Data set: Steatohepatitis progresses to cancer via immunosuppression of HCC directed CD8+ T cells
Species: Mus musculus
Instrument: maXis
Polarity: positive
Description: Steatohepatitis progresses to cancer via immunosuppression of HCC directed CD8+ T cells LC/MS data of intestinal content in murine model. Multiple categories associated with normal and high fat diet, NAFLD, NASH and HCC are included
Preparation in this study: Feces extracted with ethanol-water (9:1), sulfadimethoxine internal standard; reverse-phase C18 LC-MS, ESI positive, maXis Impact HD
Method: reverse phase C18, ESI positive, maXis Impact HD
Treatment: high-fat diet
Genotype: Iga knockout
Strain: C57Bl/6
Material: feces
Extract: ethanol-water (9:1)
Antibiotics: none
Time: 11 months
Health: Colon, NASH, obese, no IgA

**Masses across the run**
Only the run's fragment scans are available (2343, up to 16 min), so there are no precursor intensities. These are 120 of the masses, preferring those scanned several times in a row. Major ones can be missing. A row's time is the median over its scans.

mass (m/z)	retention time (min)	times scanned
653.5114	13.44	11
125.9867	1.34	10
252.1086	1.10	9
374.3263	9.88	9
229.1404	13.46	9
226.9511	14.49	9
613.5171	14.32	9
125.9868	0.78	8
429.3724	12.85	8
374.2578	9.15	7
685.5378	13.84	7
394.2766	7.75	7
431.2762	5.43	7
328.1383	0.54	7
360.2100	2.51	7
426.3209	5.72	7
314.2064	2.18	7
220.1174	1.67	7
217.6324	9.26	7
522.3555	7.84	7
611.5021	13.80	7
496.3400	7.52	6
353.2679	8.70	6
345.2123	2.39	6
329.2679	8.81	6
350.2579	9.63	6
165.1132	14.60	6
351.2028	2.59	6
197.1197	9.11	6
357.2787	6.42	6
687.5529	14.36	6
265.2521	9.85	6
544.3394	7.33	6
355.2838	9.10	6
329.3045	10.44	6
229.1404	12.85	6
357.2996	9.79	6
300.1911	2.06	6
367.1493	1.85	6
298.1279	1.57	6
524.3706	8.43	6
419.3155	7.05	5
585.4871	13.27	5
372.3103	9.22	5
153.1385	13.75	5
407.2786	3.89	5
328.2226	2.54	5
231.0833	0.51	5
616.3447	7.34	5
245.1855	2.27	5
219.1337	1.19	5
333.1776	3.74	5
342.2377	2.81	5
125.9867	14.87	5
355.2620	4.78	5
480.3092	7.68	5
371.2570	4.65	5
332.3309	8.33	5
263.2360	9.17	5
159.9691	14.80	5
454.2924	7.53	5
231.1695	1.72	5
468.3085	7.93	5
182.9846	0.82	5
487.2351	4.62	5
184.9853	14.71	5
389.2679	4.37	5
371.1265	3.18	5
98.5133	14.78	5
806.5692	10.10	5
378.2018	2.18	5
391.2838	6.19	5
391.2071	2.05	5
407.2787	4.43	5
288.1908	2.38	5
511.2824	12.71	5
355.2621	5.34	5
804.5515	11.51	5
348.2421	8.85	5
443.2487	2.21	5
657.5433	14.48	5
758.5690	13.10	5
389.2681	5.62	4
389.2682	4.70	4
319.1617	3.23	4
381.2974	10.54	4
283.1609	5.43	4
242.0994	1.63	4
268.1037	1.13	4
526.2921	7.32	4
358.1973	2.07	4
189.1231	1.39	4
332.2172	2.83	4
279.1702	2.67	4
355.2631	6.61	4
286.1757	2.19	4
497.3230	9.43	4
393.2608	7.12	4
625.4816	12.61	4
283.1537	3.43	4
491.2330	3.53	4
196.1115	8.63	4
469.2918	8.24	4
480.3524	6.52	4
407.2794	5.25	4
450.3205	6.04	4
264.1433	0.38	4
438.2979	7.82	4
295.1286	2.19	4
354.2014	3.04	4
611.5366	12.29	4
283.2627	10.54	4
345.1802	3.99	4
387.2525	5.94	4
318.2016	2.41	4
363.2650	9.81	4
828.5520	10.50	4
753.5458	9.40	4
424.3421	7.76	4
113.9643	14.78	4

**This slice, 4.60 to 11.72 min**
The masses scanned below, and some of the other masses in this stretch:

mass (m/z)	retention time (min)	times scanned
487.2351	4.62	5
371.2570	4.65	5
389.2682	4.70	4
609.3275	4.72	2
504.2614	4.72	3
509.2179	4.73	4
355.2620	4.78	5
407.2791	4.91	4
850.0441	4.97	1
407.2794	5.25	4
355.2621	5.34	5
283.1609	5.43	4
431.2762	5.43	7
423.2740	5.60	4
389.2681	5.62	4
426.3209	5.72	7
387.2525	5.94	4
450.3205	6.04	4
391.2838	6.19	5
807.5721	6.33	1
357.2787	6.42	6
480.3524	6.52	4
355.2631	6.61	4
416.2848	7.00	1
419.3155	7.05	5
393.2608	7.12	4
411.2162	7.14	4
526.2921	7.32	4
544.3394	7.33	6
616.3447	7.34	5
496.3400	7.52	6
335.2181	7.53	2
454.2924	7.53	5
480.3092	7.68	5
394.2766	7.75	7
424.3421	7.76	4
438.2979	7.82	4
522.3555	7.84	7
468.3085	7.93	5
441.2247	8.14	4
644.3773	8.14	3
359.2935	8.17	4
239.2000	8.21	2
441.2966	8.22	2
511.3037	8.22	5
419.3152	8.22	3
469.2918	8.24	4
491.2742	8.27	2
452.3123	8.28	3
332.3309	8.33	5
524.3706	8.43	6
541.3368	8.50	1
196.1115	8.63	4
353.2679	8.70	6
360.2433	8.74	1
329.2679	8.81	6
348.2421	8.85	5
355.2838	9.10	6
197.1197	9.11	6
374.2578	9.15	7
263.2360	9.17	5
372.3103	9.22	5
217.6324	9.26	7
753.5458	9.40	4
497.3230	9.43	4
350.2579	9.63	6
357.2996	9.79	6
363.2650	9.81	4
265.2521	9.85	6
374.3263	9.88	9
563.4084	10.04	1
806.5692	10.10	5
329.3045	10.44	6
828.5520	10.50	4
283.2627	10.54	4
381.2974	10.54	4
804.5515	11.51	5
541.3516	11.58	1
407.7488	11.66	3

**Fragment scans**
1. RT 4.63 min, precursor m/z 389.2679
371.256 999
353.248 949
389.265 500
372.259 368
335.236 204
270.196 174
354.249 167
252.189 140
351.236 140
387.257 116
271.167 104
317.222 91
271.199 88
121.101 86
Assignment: Precursor loses 2 H2O to 353.248, 3 H2O to 335.236. Small ions: 121.101 C9H13+.

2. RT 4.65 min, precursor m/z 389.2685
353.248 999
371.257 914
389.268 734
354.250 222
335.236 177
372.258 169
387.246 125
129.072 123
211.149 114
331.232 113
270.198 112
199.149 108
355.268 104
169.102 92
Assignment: Composition C24H37O4+; not identified further. A better scan would help confirm this.
Peaks:
- 389.268: precursor
- 371.257: C24H35O3+ loss of H2O
- 353.248: C24H33O2+ loss of 2 H2O
- 335.236: C24H31O+ loss of 3 H2O
- 270.198: C19H26O+•
- 199.149: C15H19+ loss of C9H18O4
- 169.102: C13H13+

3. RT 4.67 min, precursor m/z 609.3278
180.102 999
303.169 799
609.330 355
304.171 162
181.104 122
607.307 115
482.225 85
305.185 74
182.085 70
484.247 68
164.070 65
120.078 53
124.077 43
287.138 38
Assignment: Ion C33H45N4O7+, likely [M+H]+ of C33H44N4O7; structure open.

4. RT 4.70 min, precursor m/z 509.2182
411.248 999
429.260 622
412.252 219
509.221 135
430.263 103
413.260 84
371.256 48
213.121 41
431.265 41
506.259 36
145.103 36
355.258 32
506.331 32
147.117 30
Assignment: Composition C24H38NaO8S+; not identified further. A better scan would help confirm this.

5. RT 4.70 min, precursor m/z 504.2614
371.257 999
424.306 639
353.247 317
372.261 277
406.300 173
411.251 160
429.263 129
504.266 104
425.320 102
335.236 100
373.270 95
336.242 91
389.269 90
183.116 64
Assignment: Ion formula probably C24H42NO8S+. A better scan would help confirm this.

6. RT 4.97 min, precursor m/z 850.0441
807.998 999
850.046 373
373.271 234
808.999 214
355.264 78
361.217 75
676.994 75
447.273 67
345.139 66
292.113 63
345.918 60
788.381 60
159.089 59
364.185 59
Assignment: Precursor loses C3H6 to 807.998.

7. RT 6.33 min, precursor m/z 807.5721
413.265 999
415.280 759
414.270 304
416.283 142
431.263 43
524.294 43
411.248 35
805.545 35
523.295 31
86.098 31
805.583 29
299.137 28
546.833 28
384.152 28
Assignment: Composition C48H80NaO8+; not identified further. A better scan would help confirm this.
Peaks:
- 415.280: C24H40NaO4+
- 413.265: C24H38NaO4+

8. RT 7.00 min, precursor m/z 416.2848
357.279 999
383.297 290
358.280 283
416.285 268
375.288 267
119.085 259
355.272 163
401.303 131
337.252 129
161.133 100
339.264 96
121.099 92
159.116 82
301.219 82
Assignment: Ion formula probably C24H40NaO4+. What was isolated is the M+1 isotope of that ion.

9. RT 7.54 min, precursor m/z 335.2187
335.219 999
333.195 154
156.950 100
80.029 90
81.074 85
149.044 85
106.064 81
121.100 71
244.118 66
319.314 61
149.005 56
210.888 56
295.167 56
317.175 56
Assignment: Composition C18H32NaO4+; not identified further. This ion alone may not settle the call.

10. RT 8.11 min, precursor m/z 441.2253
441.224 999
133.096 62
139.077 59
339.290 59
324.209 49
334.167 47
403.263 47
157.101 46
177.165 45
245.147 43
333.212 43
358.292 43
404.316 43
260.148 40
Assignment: Ion formula probably C24H34NaO6+. A better scan would help confirm this.

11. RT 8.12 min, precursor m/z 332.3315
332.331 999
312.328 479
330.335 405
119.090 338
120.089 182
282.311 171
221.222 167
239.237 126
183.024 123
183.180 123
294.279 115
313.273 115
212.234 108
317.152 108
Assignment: Ion formula probably C23H42N+. A better scan would help confirm this. Some main peaks are unassigned, so the spectrum may be mixed.

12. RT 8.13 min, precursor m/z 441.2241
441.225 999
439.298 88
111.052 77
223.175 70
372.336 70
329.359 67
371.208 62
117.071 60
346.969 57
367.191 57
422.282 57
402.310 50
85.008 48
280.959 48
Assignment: Ion formula probably C24H34NaO6+. A better scan would help confirm this.

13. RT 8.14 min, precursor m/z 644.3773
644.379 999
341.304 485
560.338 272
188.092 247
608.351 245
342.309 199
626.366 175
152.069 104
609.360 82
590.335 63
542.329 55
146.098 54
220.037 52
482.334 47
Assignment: Ion formula probably C29H59NO12P+. A better scan would help confirm this.

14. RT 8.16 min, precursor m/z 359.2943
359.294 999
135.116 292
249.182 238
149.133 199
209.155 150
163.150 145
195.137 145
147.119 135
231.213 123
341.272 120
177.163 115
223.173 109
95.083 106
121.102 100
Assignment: Composition C24H39O2+; not identified further.

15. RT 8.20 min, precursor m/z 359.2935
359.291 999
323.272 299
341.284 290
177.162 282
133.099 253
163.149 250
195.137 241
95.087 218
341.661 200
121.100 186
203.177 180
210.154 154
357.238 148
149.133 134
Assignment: Precursor loses H2O to 341.284, 2 H2O to 323.272.

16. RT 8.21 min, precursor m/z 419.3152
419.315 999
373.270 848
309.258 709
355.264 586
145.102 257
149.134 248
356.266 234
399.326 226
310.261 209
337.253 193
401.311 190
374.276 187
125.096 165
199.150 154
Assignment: Composition C26H43O4+; not identified further.

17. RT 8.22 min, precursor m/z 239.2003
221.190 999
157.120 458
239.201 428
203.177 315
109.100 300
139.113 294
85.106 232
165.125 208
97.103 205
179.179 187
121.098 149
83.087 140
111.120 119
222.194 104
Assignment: Composition C15H27O2+; not identified further. A better scan would help confirm this. Some main peaks are unassigned, so the spectrum may be mixed.

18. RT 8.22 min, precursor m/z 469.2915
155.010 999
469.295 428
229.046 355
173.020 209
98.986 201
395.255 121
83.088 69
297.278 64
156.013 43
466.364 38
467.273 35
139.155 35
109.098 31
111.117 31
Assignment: A weak lead: LPG O-16:1, C22H45O8P, [M+H]+. A better scan would help confirm this.
Peaks:
- 469.295: precursor
- 395.255: C19H40O6P+ loss of C3H6O2
- 297.278: C19H37O2+ loss of C3H9O6P
- 229.046: C6H14O7P+
- 155.010: C3H8O5P+

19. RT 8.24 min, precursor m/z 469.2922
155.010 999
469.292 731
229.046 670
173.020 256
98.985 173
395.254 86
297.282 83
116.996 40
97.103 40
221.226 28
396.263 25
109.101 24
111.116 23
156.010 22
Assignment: A weak lead: LPG O-16:1, C22H45O8P, [M+H]+. A better scan would help confirm this.
Peaks:
- 469.292: precursor
- 395.254: C19H40O6P+ loss of C3H6O2
- 155.010: C3H8O5P+
- 98.985: H4O4P+

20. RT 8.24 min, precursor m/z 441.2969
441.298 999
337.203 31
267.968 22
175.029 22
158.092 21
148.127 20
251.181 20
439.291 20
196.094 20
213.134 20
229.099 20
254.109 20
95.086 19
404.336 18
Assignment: Composition C26H42NaO4+; not identified further. This ion alone may not settle the call.

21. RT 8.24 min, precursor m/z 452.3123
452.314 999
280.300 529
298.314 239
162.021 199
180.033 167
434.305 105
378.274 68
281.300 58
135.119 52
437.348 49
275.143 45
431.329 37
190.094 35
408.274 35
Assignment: Ion formula probably C22H47NO6P+.
Peaks:
- 452.314: precursor
- 280.300: C19H38N+ loss of C3H9O6P

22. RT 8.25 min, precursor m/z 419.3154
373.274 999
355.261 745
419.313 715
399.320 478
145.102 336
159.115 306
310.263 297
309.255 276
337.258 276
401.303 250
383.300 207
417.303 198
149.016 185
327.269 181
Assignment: Precursor loses C2H6O to 373.274. Small ions: 145.102 C11H13+.

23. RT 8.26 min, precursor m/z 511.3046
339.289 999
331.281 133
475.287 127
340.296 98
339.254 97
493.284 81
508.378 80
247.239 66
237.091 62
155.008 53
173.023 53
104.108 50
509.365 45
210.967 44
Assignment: Ion formula probably C31H43O6+.

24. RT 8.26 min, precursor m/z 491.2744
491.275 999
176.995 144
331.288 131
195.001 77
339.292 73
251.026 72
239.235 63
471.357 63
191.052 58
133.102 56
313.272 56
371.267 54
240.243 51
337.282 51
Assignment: Comes out with scan 18, and the two masses fit one molecule, C22H45O8P, as [M+H]+ there and [M+Na]+ here. So this ion is probably C22H45NaO8P+.

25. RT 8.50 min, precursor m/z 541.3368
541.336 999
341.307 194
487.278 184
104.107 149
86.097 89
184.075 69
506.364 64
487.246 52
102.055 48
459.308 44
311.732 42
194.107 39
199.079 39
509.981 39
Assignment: Small ions: 104.107 C5H14NO+, 102.055 C4H8NO2+, 86.097 C5H12N+. Often a marker: 104.107 (choline); isomers are possible.

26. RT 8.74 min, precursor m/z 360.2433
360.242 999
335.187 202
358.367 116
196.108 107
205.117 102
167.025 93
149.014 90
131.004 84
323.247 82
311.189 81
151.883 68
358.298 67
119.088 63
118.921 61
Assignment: No annotation.

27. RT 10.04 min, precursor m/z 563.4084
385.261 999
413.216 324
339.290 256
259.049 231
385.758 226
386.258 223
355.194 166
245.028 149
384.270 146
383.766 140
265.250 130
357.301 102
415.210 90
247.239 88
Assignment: Not annotated.

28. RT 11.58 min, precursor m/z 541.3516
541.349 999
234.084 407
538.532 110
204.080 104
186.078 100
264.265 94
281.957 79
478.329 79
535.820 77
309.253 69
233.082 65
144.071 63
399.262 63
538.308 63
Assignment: Ion formula probably C31H50NaO6+. This ion alone may not settle the call.

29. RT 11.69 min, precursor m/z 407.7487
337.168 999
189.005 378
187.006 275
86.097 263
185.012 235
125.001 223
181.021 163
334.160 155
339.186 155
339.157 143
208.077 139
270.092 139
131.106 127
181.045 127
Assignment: Small ions: 86.097 C5H12N+.

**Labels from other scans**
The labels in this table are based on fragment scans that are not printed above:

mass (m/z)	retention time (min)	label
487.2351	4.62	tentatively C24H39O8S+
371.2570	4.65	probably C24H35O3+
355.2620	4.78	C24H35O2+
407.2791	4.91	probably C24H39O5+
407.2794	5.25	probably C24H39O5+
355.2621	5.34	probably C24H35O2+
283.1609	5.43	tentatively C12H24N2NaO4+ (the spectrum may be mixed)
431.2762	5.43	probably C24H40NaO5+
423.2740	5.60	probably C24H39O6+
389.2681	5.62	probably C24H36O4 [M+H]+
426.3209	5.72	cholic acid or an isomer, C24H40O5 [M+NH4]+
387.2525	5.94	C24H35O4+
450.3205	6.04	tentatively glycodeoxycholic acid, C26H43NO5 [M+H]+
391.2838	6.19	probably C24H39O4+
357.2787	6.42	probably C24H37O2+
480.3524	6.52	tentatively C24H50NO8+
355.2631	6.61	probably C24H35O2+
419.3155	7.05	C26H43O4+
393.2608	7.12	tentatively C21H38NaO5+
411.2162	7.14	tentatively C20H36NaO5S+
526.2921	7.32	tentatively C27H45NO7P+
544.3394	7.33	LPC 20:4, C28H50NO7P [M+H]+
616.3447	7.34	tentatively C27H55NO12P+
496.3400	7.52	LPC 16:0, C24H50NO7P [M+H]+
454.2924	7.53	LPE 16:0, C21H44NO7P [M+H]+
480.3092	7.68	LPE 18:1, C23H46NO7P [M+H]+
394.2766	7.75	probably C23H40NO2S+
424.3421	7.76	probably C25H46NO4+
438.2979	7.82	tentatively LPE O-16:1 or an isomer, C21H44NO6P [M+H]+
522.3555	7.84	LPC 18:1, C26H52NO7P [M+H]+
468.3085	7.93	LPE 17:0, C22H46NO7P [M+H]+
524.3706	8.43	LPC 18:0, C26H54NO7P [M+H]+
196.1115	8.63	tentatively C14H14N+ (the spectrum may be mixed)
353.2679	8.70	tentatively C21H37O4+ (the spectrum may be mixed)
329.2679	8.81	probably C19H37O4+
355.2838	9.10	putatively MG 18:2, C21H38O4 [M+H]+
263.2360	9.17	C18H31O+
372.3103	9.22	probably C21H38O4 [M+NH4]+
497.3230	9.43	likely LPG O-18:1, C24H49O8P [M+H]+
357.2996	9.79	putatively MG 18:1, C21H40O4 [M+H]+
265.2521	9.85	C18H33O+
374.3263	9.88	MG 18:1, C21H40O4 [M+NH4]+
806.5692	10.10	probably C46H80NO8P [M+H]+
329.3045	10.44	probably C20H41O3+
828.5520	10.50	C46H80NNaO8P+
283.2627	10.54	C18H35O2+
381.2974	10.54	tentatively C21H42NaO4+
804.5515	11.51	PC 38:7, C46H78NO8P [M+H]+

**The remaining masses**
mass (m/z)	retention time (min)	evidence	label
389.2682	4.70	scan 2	probably C24H37O4+
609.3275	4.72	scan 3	probably C33H44N4O7 [M+H]+
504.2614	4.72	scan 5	tentatively C24H42NO8S+
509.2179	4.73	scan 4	probably C24H38NaO8S+
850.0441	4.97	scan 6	no label
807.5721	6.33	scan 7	probably C48H80NaO8+
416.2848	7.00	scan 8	perhaps an isotope peak of C24H40NaO4+
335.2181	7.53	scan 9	probably C18H32NaO4+
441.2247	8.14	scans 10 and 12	tentatively C24H34NaO6+
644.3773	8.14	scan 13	tentatively C29H59NO12P+
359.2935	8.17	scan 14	probably C24H39O2+
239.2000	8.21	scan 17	probably C15H27O2+ (the spectrum may be mixed)
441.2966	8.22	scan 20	probably C26H42NaO4+
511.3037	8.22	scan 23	tentatively C31H43O6+
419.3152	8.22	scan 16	probably C26H43O4+
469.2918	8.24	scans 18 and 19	tentatively LPG O-16:1, C22H45O8P [M+H]+
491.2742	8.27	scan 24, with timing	probably [M+Na]+ of the molecule that gives 469.2918 (tentatively LPG O-16:1)
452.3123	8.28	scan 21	tentatively C22H47NO6P+
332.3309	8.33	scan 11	tentatively C23H42N+ (the spectrum may be mixed)
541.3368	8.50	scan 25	no label
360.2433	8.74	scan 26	no label
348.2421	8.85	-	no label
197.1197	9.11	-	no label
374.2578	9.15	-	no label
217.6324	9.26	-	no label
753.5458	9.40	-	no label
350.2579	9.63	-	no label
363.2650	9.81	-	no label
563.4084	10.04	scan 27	no label
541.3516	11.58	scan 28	tentatively C31H50NaO6+
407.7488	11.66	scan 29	no label

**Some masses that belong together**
- At 8.24 min, 2 masses probably come from one molecule, tentatively LPG O-16:1 (C22H45O8P): 469.2918 [M+H]+ and 491.2742 [M+Na]+.